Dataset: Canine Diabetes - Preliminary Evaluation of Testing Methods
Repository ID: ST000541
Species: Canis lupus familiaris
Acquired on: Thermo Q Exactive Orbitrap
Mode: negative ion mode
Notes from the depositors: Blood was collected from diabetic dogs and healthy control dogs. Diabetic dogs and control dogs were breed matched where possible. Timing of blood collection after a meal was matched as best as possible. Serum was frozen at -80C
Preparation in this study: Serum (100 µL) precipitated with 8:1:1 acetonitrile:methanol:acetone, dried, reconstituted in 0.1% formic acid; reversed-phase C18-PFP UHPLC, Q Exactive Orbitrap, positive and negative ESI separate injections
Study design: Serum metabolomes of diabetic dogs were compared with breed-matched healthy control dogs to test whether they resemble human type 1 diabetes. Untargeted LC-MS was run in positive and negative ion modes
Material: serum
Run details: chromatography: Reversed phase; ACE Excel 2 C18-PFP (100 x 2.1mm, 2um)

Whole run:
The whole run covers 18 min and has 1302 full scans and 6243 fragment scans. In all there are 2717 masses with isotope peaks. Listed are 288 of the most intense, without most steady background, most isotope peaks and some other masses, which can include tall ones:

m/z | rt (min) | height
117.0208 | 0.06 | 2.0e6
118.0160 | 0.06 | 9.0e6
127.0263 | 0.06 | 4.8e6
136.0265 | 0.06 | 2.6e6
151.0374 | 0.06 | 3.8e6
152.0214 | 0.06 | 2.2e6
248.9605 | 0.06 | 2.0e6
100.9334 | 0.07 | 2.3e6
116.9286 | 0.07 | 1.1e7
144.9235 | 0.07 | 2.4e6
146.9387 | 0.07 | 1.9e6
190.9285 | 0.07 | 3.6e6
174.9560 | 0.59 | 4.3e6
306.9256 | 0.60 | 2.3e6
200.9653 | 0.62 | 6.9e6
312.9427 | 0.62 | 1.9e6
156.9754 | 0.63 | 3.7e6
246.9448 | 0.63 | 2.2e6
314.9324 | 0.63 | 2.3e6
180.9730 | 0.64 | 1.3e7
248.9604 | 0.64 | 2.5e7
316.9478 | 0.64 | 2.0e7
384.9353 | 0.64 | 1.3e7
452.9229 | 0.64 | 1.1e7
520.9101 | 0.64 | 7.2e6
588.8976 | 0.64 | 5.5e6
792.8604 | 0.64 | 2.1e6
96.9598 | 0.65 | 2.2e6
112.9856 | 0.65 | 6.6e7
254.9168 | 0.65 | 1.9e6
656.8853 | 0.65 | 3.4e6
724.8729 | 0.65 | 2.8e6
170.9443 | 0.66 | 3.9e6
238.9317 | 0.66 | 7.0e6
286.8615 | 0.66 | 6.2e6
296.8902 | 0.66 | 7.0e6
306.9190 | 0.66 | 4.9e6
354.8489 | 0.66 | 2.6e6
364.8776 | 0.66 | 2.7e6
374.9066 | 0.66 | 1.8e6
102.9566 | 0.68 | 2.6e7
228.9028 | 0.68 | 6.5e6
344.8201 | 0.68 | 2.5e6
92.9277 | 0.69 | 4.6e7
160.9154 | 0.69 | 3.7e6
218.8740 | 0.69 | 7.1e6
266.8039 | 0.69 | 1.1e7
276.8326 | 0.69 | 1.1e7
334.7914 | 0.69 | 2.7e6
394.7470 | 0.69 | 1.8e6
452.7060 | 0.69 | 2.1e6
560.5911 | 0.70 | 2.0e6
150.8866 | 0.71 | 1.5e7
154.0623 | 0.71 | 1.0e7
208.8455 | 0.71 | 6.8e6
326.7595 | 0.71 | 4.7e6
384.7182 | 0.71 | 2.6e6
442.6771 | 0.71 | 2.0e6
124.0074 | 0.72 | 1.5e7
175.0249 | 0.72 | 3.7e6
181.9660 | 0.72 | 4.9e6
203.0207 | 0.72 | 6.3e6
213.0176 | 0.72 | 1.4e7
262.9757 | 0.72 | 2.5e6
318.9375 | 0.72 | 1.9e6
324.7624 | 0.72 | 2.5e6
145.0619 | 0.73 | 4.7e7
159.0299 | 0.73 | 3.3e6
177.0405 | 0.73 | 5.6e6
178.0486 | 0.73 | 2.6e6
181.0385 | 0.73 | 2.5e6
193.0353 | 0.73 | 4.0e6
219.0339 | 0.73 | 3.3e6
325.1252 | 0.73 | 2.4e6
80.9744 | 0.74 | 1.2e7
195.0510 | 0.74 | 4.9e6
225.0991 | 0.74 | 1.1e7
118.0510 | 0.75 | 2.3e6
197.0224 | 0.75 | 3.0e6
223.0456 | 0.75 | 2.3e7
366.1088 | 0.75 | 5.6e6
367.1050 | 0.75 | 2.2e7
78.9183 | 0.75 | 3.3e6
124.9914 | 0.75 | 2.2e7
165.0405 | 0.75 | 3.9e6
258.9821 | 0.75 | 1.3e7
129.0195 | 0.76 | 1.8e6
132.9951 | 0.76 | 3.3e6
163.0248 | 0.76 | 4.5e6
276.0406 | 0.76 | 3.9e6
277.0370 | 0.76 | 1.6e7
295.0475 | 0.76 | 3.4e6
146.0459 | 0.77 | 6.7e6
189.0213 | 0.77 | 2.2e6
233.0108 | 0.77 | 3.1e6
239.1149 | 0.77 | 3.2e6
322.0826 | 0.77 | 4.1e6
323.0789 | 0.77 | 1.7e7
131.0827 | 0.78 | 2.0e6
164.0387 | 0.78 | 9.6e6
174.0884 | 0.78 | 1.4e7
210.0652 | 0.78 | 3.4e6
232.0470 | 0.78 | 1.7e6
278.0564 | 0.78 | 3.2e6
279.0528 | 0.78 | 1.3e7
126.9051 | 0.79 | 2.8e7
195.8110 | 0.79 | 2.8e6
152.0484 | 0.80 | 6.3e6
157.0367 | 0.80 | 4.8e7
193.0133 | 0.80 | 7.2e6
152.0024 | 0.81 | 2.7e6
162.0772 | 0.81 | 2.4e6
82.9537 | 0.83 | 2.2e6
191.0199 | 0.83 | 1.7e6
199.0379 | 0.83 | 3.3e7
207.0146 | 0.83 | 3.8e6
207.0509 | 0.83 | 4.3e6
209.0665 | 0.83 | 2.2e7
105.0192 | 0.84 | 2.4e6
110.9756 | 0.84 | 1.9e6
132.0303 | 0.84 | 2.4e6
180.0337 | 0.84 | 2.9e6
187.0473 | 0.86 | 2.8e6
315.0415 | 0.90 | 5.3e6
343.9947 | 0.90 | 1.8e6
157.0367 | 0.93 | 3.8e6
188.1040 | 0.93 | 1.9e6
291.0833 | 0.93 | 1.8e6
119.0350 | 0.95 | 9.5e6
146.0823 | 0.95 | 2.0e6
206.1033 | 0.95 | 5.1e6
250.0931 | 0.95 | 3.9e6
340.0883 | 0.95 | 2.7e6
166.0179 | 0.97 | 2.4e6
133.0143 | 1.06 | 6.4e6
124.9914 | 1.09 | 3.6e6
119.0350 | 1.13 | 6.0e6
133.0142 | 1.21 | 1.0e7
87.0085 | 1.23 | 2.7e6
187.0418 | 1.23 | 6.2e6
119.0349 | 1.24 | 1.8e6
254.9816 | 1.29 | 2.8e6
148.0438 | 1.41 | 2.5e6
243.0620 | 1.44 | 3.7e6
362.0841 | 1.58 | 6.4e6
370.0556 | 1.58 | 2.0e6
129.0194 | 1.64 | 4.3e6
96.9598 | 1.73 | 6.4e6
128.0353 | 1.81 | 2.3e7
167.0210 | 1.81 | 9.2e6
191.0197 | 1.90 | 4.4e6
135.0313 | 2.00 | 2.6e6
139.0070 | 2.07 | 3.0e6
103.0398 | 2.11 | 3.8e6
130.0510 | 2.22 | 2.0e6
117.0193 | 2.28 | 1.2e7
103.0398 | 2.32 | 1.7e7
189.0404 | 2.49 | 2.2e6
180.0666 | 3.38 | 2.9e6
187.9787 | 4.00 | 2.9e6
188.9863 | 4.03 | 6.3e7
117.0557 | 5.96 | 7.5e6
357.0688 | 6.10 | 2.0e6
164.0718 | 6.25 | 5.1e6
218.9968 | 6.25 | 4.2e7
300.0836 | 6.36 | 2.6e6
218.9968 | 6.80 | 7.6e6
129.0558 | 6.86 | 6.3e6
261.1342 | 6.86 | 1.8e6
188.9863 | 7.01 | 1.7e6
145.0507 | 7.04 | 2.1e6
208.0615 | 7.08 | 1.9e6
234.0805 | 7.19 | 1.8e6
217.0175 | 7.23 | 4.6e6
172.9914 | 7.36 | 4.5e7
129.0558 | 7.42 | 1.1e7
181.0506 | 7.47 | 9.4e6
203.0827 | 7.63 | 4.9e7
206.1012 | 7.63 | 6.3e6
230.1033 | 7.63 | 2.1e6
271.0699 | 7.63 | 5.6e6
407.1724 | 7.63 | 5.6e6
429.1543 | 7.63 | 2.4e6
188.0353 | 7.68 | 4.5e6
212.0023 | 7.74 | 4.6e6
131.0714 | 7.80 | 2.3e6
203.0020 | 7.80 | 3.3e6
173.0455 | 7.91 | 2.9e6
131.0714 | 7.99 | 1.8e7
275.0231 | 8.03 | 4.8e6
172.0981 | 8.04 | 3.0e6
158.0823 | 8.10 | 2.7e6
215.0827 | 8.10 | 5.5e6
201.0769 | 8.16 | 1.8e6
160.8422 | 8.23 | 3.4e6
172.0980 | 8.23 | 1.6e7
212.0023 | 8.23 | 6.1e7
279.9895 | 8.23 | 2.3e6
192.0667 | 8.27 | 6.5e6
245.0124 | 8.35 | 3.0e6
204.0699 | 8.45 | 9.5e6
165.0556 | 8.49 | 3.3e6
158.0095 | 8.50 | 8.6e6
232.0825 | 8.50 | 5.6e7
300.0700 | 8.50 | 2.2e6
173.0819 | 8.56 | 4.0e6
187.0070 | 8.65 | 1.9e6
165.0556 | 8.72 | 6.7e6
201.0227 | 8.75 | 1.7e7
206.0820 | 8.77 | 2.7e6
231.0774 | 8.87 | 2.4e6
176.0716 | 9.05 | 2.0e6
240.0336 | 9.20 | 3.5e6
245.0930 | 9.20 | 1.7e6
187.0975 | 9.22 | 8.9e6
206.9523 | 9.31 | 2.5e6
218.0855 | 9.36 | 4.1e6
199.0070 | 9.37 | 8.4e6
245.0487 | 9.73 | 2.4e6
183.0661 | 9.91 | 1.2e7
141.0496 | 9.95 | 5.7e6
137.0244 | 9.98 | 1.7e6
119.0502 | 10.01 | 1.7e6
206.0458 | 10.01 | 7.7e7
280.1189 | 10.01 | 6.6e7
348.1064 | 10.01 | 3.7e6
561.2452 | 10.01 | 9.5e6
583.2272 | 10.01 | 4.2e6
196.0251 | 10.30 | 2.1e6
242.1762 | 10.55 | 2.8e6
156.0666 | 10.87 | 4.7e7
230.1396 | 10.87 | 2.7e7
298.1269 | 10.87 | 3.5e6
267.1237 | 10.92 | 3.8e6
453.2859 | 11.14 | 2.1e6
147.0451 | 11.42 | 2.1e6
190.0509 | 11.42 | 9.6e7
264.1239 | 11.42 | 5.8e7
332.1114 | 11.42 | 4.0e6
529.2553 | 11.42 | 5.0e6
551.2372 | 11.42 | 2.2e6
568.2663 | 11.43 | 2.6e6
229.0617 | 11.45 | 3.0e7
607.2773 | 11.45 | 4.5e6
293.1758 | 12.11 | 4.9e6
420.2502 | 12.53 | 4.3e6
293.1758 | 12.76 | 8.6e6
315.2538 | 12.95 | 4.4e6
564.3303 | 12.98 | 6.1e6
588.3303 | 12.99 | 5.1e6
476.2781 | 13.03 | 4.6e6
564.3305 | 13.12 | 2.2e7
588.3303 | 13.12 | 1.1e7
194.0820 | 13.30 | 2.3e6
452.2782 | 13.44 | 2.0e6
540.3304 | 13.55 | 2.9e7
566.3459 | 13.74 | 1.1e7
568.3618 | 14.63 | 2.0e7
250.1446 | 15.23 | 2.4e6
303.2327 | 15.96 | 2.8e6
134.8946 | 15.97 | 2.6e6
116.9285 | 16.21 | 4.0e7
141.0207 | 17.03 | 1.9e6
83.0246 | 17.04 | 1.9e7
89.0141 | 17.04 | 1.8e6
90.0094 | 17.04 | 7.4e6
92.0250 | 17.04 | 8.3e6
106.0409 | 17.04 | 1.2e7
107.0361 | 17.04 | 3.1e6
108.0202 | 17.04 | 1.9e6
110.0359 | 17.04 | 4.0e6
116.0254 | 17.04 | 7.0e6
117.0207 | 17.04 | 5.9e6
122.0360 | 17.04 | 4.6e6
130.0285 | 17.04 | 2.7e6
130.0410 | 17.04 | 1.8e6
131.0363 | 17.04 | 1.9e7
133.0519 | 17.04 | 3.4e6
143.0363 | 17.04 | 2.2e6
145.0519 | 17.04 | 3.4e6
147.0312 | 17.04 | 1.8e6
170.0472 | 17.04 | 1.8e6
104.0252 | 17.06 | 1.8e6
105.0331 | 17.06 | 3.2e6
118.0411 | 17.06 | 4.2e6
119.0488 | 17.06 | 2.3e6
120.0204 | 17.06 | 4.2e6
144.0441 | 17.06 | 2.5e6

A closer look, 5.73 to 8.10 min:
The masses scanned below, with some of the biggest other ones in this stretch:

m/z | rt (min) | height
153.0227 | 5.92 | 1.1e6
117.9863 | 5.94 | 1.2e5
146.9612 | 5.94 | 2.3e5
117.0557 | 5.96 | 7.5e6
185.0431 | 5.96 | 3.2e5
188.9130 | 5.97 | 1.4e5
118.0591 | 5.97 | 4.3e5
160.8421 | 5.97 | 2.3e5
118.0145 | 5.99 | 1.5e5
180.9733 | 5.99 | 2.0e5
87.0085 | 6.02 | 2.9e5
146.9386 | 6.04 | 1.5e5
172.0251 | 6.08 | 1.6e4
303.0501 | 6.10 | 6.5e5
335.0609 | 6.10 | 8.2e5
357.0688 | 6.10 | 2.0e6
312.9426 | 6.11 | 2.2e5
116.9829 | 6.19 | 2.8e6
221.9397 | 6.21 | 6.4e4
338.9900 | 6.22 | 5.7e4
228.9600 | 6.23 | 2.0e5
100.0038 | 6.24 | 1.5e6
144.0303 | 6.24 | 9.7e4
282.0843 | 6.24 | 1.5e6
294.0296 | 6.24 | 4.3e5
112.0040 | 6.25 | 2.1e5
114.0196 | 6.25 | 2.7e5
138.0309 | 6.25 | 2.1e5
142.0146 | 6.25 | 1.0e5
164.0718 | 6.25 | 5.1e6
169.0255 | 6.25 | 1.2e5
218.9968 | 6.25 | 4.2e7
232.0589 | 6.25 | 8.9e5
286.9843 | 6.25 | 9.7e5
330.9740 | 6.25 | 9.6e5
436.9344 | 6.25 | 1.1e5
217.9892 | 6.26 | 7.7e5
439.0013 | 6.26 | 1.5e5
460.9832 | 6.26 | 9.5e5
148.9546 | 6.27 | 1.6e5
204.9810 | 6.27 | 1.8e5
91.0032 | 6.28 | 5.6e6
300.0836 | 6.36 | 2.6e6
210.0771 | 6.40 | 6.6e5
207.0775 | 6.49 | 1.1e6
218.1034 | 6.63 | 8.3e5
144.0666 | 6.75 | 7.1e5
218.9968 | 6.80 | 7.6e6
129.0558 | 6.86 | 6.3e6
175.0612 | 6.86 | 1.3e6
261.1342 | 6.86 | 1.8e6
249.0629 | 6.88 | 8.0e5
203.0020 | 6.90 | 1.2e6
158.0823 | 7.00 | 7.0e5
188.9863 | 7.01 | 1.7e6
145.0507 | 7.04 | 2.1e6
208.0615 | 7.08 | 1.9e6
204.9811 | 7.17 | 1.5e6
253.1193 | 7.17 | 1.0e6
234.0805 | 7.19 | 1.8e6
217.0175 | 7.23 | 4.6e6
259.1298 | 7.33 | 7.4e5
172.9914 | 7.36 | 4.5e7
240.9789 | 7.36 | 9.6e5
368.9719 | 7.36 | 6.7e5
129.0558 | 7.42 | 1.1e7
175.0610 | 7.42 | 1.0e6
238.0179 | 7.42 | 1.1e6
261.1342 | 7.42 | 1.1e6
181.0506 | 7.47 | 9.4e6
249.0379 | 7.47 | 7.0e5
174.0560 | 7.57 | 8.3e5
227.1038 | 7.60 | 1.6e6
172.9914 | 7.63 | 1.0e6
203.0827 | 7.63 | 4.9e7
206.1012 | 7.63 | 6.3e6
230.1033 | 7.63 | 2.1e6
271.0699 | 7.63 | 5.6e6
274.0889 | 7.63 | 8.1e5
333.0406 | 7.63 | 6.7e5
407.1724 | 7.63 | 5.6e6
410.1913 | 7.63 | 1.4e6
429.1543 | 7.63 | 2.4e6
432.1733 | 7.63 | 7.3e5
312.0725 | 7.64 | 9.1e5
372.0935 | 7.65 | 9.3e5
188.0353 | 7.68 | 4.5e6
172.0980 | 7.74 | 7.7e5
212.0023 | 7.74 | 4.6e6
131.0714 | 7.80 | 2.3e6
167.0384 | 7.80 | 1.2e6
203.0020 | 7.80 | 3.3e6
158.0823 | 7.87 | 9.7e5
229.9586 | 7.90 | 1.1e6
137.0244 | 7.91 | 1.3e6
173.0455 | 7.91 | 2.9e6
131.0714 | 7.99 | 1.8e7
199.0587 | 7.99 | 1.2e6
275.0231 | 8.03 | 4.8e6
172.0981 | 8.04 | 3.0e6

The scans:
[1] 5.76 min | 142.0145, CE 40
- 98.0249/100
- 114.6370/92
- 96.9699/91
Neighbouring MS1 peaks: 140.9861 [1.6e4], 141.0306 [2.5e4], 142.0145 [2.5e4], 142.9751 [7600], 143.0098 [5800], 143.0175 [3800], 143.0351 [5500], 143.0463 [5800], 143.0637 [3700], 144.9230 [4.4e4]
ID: Ion formula C5H4NO4-; adduct and structure open. This scan alone may not settle the call. Some main peaks are unassigned, so the spectrum may be mixed.

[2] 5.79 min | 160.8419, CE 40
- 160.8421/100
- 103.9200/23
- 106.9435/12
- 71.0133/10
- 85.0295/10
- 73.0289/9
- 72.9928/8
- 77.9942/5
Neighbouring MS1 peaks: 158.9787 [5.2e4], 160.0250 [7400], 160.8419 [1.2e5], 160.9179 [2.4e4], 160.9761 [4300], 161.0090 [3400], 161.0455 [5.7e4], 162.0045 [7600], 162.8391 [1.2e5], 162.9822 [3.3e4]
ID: Likely inorganic or metal-containing ion.

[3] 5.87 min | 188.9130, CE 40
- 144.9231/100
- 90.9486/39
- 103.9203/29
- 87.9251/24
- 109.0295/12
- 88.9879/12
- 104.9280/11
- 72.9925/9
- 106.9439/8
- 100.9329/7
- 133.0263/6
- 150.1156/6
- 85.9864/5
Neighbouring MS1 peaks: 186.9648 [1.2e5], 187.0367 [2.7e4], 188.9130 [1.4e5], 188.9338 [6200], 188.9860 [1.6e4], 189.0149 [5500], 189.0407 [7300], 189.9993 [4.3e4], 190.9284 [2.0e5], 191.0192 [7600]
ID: Likely inorganic or metal-containing ion.

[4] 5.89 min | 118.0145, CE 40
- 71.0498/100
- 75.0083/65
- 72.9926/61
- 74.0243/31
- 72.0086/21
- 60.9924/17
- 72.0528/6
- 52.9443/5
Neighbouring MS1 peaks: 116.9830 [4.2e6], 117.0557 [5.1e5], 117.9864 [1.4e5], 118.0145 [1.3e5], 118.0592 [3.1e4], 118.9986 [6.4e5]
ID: Ion formula C3H4NO4-; adduct and structure open. The spectrum may be mixed.
Fragment ions:
75.0083 = C2H3O3- (HNCO lost)
74.0243 = C2H4NO2- (CO2 lost)
72.9926 = C2HO3- (CH3NO lost)
72.0086 = C2H2NO2- (CH2O2 lost)
60.9924 = CHO3- (C2H3NO lost)

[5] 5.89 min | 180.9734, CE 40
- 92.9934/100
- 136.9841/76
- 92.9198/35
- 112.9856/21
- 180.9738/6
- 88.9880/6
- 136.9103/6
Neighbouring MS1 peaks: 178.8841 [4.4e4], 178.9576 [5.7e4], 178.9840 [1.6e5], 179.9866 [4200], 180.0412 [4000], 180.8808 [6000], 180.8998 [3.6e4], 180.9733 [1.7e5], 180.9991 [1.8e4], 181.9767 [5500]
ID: Likely inorganic or metal-containing ion.

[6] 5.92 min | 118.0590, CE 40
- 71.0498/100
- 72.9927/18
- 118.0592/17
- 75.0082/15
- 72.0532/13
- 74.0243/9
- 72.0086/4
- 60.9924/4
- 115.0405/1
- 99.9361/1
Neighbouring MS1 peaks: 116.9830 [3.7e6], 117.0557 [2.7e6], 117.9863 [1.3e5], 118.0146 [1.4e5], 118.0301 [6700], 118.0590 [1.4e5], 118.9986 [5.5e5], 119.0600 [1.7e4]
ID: Ion formula C5H9O3-; adduct and structure open. The selected precursor is its M+1 isotope peak. The spectrum may be mixed.

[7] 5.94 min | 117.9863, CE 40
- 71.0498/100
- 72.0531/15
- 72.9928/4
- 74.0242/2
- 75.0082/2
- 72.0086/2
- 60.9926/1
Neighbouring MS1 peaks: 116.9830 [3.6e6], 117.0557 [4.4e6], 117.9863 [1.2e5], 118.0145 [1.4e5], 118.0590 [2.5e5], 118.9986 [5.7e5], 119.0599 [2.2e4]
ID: Ion formula C3HO5-; adduct and structure open. The selected precursor is its M+1 isotope peak. The spectrum may be mixed.

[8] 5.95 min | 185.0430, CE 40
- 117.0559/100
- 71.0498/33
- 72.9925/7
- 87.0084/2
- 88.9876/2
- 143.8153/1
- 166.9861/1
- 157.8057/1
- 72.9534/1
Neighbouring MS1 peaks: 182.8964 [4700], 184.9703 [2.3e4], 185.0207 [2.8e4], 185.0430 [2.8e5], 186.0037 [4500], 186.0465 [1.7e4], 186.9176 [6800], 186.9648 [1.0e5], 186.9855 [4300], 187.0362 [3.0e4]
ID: Ion C6H10NaO5-, likely [M-H+HCOONa]- of C5H10O3; structure open. This ion alone may not settle the call.
Fragment ions:
117.0559 = C5H9O3- (CHNaO2 lost)
72.9925 = C2HO3-
71.0498 = C4H7O-

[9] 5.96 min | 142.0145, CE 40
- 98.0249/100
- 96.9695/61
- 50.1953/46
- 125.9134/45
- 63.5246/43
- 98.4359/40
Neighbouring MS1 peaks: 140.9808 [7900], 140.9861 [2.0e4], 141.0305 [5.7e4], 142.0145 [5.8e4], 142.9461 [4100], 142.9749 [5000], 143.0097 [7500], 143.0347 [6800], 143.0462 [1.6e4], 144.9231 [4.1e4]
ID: Ion formula C5H4NO4-; adduct and structure open. Some main peaks are unassigned, so the spectrum may be mixed.

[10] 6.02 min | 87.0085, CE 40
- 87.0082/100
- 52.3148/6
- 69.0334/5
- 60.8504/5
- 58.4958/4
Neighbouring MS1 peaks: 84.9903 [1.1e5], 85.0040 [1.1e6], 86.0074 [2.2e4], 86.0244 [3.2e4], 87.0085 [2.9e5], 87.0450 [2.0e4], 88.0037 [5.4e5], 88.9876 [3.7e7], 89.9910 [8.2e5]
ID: Ion formula probably C3H3O3-. This ion alone may not settle the call.

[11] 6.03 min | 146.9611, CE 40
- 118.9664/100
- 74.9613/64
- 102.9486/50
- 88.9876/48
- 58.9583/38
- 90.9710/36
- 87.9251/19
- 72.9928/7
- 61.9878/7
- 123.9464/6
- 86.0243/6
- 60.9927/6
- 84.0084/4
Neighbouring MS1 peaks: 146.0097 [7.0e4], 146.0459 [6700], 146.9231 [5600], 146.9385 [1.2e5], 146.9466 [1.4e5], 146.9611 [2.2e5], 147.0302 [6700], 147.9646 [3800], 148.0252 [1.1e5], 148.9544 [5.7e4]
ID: Likely inorganic or metal-containing ion. The spectrum may be mixed.

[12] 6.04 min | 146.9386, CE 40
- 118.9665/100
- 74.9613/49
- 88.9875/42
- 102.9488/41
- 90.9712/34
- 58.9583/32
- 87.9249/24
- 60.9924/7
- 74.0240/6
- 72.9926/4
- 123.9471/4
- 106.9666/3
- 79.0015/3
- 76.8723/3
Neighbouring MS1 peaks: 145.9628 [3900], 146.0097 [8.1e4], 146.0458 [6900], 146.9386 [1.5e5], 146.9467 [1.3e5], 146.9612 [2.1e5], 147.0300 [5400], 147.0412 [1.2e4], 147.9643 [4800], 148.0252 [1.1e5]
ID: Likely inorganic or metal-containing ion. The spectrum may be mixed.

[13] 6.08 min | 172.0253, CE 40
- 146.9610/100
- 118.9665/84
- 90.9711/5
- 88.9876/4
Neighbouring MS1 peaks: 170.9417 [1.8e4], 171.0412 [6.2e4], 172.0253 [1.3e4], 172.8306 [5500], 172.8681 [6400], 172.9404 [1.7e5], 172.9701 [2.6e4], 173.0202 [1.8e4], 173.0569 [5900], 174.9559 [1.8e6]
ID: Likely inorganic or metal-containing ion.

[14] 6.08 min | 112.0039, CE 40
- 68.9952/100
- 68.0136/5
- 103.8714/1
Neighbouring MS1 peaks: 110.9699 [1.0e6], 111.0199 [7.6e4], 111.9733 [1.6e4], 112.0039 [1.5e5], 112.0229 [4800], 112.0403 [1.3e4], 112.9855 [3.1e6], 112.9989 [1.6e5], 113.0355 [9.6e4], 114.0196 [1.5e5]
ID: Ion formula C4H2NO3-; adduct and structure open. This scan alone may not settle the call. Some main peaks are unassigned, so the spectrum may be mixed.

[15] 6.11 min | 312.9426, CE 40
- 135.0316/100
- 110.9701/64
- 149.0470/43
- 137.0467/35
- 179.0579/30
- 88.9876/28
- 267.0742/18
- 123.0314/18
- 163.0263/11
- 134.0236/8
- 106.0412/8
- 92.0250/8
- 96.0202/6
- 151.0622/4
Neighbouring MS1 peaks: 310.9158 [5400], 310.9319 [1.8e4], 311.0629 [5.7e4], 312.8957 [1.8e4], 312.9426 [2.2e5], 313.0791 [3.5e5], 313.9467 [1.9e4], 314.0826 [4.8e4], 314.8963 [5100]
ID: Likely inorganic or metal-containing ion. This scan alone may not settle the call. The spectrum may be mixed.

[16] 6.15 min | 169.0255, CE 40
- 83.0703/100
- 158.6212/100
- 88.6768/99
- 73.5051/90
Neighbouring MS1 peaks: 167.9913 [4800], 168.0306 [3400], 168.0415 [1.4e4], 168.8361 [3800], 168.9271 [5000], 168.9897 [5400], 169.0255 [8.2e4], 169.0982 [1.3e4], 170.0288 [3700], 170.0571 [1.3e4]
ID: Ion formula probably C6H5N2O4-. This scan alone may not settle the call. Some main peaks are unassigned, so the spectrum may be mixed.

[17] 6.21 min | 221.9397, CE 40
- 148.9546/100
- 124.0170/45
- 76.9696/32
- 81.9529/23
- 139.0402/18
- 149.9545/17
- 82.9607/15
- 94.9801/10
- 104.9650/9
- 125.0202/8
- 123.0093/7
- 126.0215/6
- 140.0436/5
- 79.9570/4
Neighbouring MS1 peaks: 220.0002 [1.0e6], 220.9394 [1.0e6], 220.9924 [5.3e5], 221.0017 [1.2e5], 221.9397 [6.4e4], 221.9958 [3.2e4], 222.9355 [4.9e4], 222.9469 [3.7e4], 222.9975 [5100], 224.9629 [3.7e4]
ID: Likely inorganic or metal-containing ion.

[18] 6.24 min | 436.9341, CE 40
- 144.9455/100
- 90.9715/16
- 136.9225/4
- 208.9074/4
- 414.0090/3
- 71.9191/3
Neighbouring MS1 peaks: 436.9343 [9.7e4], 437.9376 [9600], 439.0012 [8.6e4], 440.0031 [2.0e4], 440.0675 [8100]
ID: Likely inorganic or metal-containing ion.

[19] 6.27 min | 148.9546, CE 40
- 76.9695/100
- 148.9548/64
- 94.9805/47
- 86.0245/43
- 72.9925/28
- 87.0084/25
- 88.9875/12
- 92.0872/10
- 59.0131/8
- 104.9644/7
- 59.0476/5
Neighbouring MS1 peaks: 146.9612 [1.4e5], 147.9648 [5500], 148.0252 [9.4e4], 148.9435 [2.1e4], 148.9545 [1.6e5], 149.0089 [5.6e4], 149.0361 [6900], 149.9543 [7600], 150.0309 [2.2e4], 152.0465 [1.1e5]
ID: Likely inorganic or metal-containing ion.

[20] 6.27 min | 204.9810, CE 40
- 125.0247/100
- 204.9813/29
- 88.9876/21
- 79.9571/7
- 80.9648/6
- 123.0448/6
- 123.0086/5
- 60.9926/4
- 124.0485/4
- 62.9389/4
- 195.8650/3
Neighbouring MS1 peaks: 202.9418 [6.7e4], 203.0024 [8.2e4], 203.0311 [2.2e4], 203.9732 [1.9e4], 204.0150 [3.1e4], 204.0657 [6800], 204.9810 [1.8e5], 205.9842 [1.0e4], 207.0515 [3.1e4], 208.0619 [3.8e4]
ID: Ion formula probably C6H5O6S-.
Fragment ions:
204.9813 = precursor
125.0247 = C6H5O3- (SO3 lost)
88.9876 = C2HO4-
80.9648 = HO3S-

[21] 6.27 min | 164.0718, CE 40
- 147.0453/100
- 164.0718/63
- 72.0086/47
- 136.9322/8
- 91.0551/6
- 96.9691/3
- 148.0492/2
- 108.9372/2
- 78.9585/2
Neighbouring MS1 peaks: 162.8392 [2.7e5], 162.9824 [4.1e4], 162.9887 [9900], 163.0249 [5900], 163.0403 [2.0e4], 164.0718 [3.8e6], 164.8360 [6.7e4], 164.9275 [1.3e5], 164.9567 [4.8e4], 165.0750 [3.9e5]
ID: [M-H]-, C9H11NO2, OC(=O)C(N)Cc1ccccc1, Phenylalanine [level 2]. (Carboxylic acids and derivatives).
Fragment ions:
164.0718 = precursor
147.0453 = C9H7O2- (NH3 lost)
91.0551 = C7H7- (piece *Cc1ccccc1)
72.0086 = C2H2NO2- (C7H8 lost)

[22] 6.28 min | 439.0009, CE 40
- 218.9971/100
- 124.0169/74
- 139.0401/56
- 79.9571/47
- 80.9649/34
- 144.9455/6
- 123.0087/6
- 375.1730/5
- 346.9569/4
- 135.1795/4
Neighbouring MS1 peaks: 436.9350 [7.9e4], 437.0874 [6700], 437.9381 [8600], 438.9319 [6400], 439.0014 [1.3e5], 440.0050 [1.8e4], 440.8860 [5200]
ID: Ion formula C14H15O12S2-; adduct and structure open. Class: Organic sulfuric acids and derivatives. This ion alone may not settle the call.
Fragment ions:
218.9971 = C7H7O6S-
139.0401 = C7H7O3-
124.0169 = C6H4O3-•
80.9649 = HO3S-

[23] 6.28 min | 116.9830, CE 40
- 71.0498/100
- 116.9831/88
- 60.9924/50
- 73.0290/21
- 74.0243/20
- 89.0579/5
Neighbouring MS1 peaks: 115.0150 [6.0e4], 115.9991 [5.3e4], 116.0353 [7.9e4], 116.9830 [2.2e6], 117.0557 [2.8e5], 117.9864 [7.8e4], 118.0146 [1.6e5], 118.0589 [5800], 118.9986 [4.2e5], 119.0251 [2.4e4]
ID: Ion formula C3HO5-; adduct and structure open. This scan alone may not settle the call.

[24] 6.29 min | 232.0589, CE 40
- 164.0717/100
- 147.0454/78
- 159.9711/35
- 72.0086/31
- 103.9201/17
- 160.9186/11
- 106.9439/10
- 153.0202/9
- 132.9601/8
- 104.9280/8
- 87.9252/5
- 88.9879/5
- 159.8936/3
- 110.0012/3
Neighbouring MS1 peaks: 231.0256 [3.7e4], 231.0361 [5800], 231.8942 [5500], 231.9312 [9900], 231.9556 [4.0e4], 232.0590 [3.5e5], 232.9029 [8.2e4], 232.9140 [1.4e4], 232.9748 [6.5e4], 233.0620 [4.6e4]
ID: Elutes with scan 21, and the two masses fit one molecule, C9H11NO2, as [M-H]- there and [M-H+HCOONa]- here. [M-H+HCOONa]- of C9H11NO2: Phenylalanine, NC(Cc1ccccc1)C(=O)O. Class: Carboxylic acids and derivatives. This ion alone may not settle the call.
Fragment ions:
164.0717 = C9H10NO2- (CHNaO2 lost)
153.0202 = C7H5O4- (C3H6NNa lost)
147.0454 = C9H7O2- (piece *C(Cc1ccccc1)C(=O)O)
88.9879 = C2HO4-
72.0086 = C2H2NO2-

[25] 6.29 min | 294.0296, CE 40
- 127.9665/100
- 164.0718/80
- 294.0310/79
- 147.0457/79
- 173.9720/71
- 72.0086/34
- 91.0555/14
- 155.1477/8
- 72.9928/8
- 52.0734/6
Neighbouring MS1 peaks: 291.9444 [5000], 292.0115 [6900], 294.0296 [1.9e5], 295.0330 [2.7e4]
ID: Candidate ion formulas, none certain: C9H14NO6P2-, score 0.11. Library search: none.

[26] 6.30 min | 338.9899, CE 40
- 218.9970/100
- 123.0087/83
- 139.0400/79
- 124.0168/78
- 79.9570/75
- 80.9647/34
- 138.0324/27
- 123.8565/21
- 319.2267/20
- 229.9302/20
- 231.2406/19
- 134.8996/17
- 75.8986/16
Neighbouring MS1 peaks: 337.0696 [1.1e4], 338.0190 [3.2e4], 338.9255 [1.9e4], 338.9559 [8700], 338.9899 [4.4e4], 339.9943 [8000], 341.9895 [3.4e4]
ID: Candidate ion formulas, none certain: C7H9N4O8P2-, score 0.77. If right, neutral C7H10N4O8P2, [M-H]-. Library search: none.

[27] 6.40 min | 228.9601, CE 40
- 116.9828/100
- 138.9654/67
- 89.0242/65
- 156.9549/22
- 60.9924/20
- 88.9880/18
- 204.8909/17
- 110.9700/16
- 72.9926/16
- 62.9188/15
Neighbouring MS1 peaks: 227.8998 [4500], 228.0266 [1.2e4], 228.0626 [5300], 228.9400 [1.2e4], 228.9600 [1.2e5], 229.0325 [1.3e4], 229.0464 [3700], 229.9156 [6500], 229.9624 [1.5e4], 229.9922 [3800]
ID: Likely inorganic or metal-containing ion.

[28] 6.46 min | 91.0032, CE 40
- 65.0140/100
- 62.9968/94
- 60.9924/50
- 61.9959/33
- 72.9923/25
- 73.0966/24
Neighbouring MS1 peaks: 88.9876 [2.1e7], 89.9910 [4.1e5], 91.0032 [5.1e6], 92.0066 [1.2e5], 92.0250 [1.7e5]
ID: Mass differences fit H2O to 72.9923, CH2O to 60.9924. No confident formula. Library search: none.

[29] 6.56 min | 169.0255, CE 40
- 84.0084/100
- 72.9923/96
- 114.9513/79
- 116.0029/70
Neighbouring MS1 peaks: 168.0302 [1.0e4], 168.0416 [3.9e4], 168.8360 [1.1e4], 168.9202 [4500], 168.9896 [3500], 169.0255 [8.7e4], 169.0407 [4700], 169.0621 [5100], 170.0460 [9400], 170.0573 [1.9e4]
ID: Ion formula C6H5N2O4-; adduct and structure open. This scan alone may not settle the call.
Fragment ions:
84.0084 = C3H2NO2- (C3H3NO2 lost)
72.9923 = C2HO3- (C4H4N2O lost)

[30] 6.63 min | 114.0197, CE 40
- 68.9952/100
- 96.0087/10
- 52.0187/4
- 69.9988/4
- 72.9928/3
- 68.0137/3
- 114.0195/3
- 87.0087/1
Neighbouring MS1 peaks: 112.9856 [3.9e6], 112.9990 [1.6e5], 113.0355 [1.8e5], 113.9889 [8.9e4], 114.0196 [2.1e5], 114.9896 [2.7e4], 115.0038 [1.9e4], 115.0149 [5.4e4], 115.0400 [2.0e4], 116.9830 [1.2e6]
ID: Ion C4H4NO3-, likely [M-H]- of C4H5NO3; structure open. Some main peaks are unassigned, so the spectrum may be mixed.

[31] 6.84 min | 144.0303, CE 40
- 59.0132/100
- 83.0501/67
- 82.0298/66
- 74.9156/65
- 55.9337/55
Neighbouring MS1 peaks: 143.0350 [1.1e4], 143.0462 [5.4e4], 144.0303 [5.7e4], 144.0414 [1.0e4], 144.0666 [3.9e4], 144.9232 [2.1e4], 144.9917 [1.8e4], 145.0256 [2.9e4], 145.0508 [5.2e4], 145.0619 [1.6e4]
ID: Ion formula probably C5H6NO4-. Some main peaks are unassigned, so the spectrum may be mixed.

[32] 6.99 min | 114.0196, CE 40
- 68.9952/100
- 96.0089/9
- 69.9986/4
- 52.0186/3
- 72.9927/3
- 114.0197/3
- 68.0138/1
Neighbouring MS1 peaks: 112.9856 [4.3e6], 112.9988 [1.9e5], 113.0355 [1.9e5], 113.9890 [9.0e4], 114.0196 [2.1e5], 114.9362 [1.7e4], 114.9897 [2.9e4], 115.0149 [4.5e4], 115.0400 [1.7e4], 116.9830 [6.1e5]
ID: Ion C4H4NO3-, likely [M-H]- of C4H5NO3; structure open. Some main peaks are unassigned, so the spectrum may be mixed.

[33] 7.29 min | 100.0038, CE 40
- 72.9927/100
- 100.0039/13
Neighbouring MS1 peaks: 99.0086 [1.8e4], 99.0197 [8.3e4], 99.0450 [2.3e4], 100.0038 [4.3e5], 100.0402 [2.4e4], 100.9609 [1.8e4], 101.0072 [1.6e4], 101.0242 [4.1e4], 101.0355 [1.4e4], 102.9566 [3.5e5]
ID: Ion C3H2NO3-, likely [M-H]- of C3H3NO3; structure open. This scan alone may not settle the call.
Structure candidates for C3H3NO3 [M-H]-, most likely first:
4-hydroxy-2H-1,2-oxazol-5-one, O=c1o[nH]cc1O (0.08)
2-cyano-2-hydroxyacetic acid, N#CC(O)C(=O)O (in silico) (0.05)
1,3-oxazole-4,5-diol, Oc1ncoc1O (0.03)
none of these (0.84)
Fragment ions:
100.0039 = precursor
72.9927 = C2HO3- (HCN lost)

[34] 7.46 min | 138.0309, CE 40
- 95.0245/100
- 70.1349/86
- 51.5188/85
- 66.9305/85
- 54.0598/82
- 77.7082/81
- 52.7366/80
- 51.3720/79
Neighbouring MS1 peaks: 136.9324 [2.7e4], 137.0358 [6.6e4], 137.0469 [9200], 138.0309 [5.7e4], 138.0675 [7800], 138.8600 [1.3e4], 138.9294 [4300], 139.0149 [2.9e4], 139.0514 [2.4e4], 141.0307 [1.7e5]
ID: Ion formula C5H4N3O2-; adduct and structure open. Some main peaks are unassigned, so the spectrum may be mixed.

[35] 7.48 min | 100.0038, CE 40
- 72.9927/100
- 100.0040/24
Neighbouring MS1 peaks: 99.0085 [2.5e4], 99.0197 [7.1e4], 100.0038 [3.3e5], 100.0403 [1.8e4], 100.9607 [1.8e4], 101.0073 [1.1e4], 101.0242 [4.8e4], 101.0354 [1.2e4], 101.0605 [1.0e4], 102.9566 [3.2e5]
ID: Ion C3H2NO3-, likely [M-H]- of C3H3NO3; structure open. This scan alone may not settle the call.
Structure candidates for C3H3NO3 [M-H]-, most likely first:
4-hydroxy-2H-1,2-oxazol-5-one, O=c1o[nH]cc1O (0.08)
2-cyano-2-hydroxyacetic acid, N#CC(O)C(=O)O (in silico) (0.05)
1,3-oxazole-4,5-diol, Oc1ncoc1O (0.03)
none of these (0.84)
Fragment ions:
100.0040 = precursor
72.9927 = C2HO3- (HCN lost)

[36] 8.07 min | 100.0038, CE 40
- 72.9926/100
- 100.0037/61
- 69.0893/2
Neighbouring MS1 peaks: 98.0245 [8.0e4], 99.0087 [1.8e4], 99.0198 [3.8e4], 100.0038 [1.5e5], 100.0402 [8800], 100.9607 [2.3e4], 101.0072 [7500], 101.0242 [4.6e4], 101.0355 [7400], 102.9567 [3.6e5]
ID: Ion C3H2NO3-, likely [M-H]- of C3H3NO3; structure open. This scan alone may not settle the call.
Structure candidates for C3H3NO3 [M-H]-, most likely first:
2-cyano-2-hydroxyacetic acid, N#CC(O)C(=O)O (in silico) (0.11)
4-hydroxy-2H-1,2-oxazol-5-one, O=c1o[nH]cc1O (0.03)
none of these (0.86)
Fragment ions:
100.0037 = precursor
72.9926 = C2HO3- (HCN lost)

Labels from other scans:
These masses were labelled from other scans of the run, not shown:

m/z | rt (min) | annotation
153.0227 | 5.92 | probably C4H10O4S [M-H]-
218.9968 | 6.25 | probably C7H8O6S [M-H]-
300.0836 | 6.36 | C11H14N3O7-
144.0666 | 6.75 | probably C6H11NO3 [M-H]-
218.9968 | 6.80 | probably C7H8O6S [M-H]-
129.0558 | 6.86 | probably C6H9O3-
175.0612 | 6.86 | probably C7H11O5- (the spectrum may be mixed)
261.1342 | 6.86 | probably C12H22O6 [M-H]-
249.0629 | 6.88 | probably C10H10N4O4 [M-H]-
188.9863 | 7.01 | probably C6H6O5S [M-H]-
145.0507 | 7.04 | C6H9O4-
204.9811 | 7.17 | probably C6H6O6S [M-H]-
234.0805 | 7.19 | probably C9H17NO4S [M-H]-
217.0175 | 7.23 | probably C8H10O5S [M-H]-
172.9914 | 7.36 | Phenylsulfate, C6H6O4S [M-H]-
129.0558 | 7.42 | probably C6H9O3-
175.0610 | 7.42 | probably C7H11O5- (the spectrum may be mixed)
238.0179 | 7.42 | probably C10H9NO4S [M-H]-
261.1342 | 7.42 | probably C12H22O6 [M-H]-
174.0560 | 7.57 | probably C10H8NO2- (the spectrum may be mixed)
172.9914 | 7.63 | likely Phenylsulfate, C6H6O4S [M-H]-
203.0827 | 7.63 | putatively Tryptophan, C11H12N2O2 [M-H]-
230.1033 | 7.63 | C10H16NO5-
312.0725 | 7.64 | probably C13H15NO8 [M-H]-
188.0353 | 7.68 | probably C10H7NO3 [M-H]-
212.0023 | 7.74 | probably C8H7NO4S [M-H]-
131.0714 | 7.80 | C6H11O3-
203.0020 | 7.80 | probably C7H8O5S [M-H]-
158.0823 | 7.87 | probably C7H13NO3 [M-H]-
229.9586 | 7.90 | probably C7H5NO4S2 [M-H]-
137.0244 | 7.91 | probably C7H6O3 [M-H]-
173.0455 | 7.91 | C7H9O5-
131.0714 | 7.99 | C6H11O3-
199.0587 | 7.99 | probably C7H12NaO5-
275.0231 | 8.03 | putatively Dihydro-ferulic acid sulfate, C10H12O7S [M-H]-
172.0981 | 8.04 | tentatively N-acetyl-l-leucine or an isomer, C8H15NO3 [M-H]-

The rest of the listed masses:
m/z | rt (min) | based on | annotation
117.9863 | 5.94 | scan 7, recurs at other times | perhaps an isotope peak of C3HO5- (perhaps background, or a peak's tail)
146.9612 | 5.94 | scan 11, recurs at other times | probably an inorganic or metal-containing ion (perhaps background, or a peak's tail)
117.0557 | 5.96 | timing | probably [M-H]- of the molecule that gives 185.0431 (C5H10O3)
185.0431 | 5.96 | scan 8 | probably C5H10O3 [M-H+HCOONa]-
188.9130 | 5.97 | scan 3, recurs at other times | probably an inorganic or metal-containing ion (perhaps background, or a peak's tail)
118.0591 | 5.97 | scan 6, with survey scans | probably an isotope peak of 117.0557
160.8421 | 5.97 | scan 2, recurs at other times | probably an inorganic or metal-containing ion (perhaps background, or a peak's tail)
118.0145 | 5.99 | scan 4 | C3H4NO4- (the spectrum may be mixed)
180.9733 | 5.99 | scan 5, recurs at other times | probably an inorganic or metal-containing ion (perhaps background, or a peak's tail)
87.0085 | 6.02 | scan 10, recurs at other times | tentatively C3H3O3- (perhaps background, or a peak's tail)
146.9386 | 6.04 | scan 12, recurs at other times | probably an inorganic or metal-containing ion (perhaps background, or a peak's tail)
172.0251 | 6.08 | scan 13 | probably an inorganic or metal-containing ion
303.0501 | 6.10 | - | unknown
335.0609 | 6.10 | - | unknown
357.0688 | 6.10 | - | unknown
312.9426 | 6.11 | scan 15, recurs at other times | probably an inorganic or metal-containing ion (perhaps background, or a peak's tail)
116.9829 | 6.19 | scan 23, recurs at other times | probably C3HO5- (perhaps background, or a peak's tail)
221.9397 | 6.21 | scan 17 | probably an inorganic or metal-containing ion
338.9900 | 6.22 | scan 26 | unknown
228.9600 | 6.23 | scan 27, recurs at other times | probably an inorganic or metal-containing ion (perhaps background, or a peak's tail)
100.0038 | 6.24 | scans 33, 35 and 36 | probably C3H3NO3 [M-H]-
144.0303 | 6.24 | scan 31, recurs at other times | tentatively C5H6NO4- (the spectrum may be mixed) (perhaps background, or a peak's tail)
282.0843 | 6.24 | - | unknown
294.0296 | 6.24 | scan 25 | unknown
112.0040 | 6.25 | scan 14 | probably C4H2NO3- (the spectrum may be mixed)
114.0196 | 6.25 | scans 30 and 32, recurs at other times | probably C4H5NO3 [M-H]- (the spectrum may be mixed) (perhaps background, or a peak's tail)
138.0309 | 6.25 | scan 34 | probably C5H4N3O2- (the spectrum may be mixed)
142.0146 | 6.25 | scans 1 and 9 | probably C5H4NO4- (the spectrum may be mixed)
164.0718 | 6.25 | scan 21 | putatively Phenylalanine, C9H11NO2 [M-H]-
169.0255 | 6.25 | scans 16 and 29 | tentatively C6H5N2O4- (the spectrum may be mixed)
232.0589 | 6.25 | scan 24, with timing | probably [M-H+HCOONa]- of the molecule that gives 164.0718 (putatively Phenylalanine)
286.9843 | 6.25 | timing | probably [M-H+HCOONa]- of the molecule that gives 218.9968 (C7H8O6S)
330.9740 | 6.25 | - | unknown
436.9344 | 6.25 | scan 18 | probably an inorganic or metal-containing ion
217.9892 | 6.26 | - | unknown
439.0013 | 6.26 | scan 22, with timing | probably [2M-H]- of the molecule that gives 218.9968 (C7H8O6S)
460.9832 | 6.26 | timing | probably [2M+Na-2H]- of the molecule that gives 218.9968 (C7H8O6S)
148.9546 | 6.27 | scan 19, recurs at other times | probably an inorganic or metal-containing ion (perhaps background, or a peak's tail)
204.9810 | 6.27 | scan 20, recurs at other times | tentatively C6H5O6S- (perhaps background, or a peak's tail)
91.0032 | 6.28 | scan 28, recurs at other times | unknown (perhaps background, or a peak's tail)
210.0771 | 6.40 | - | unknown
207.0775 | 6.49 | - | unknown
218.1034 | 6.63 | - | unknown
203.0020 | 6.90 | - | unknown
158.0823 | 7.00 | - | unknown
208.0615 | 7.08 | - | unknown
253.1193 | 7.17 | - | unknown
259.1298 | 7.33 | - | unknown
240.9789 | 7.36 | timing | probably [M-H+HCOONa]- of the molecule that gives 172.9914 (Phenylsulfate)
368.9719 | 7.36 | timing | probably [2M+Na-2H]- of the molecule that gives 172.9914 (Phenylsulfate)
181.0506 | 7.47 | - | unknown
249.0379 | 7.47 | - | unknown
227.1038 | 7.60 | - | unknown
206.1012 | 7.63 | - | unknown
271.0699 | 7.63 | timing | probably [M-H+HCOONa]- of the molecule that gives 203.0827 (putatively Tryptophan)
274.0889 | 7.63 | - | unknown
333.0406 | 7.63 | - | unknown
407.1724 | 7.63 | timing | probably [2M-H]- of the molecule that gives 203.0827 (putatively Tryptophan)
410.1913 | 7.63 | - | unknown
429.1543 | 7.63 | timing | probably [2M+Na-2H]- of the molecule that gives 203.0827 (putatively Tryptophan)
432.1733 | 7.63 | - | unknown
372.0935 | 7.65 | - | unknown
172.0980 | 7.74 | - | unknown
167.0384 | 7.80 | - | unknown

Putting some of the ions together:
- At 5.96 min, 2 masses probably come from one molecule, C5H10O3: 185.0431 [M-H+HCOONa]- and 117.0557 [M-H]-.
- At 6.25 min, 2 masses probably come from one molecule, putatively Phenylalanine (C9H11NO2): 164.0718 [M-H]- and 232.0589 [M-H+HCOONa]-.
- At 6.25 min, 4 masses probably come from one molecule, C7H8O6S: 218.9968 [M-H]-, 286.9843 [M-H+HCOONa]-, 439.0013 [2M-H]- and 460.9832 [2M+Na-2H]-.
- At 7.36 min, 3 masses probably come from one molecule, Phenylsulfate (C6H6O4S): 172.9914 [M-H]-, 240.9789 [M-H+HCOONa]- and 368.9719 [2M+Na-2H]-.
- At 7.63 min, 4 masses probably come from one molecule, putatively Tryptophan (C11H12N2O2): 203.0827 [M-H]-, 271.0699 [M-H+HCOONa]-, 407.1724 [2M-H]- and 429.1543 [2M+Na-2H]-.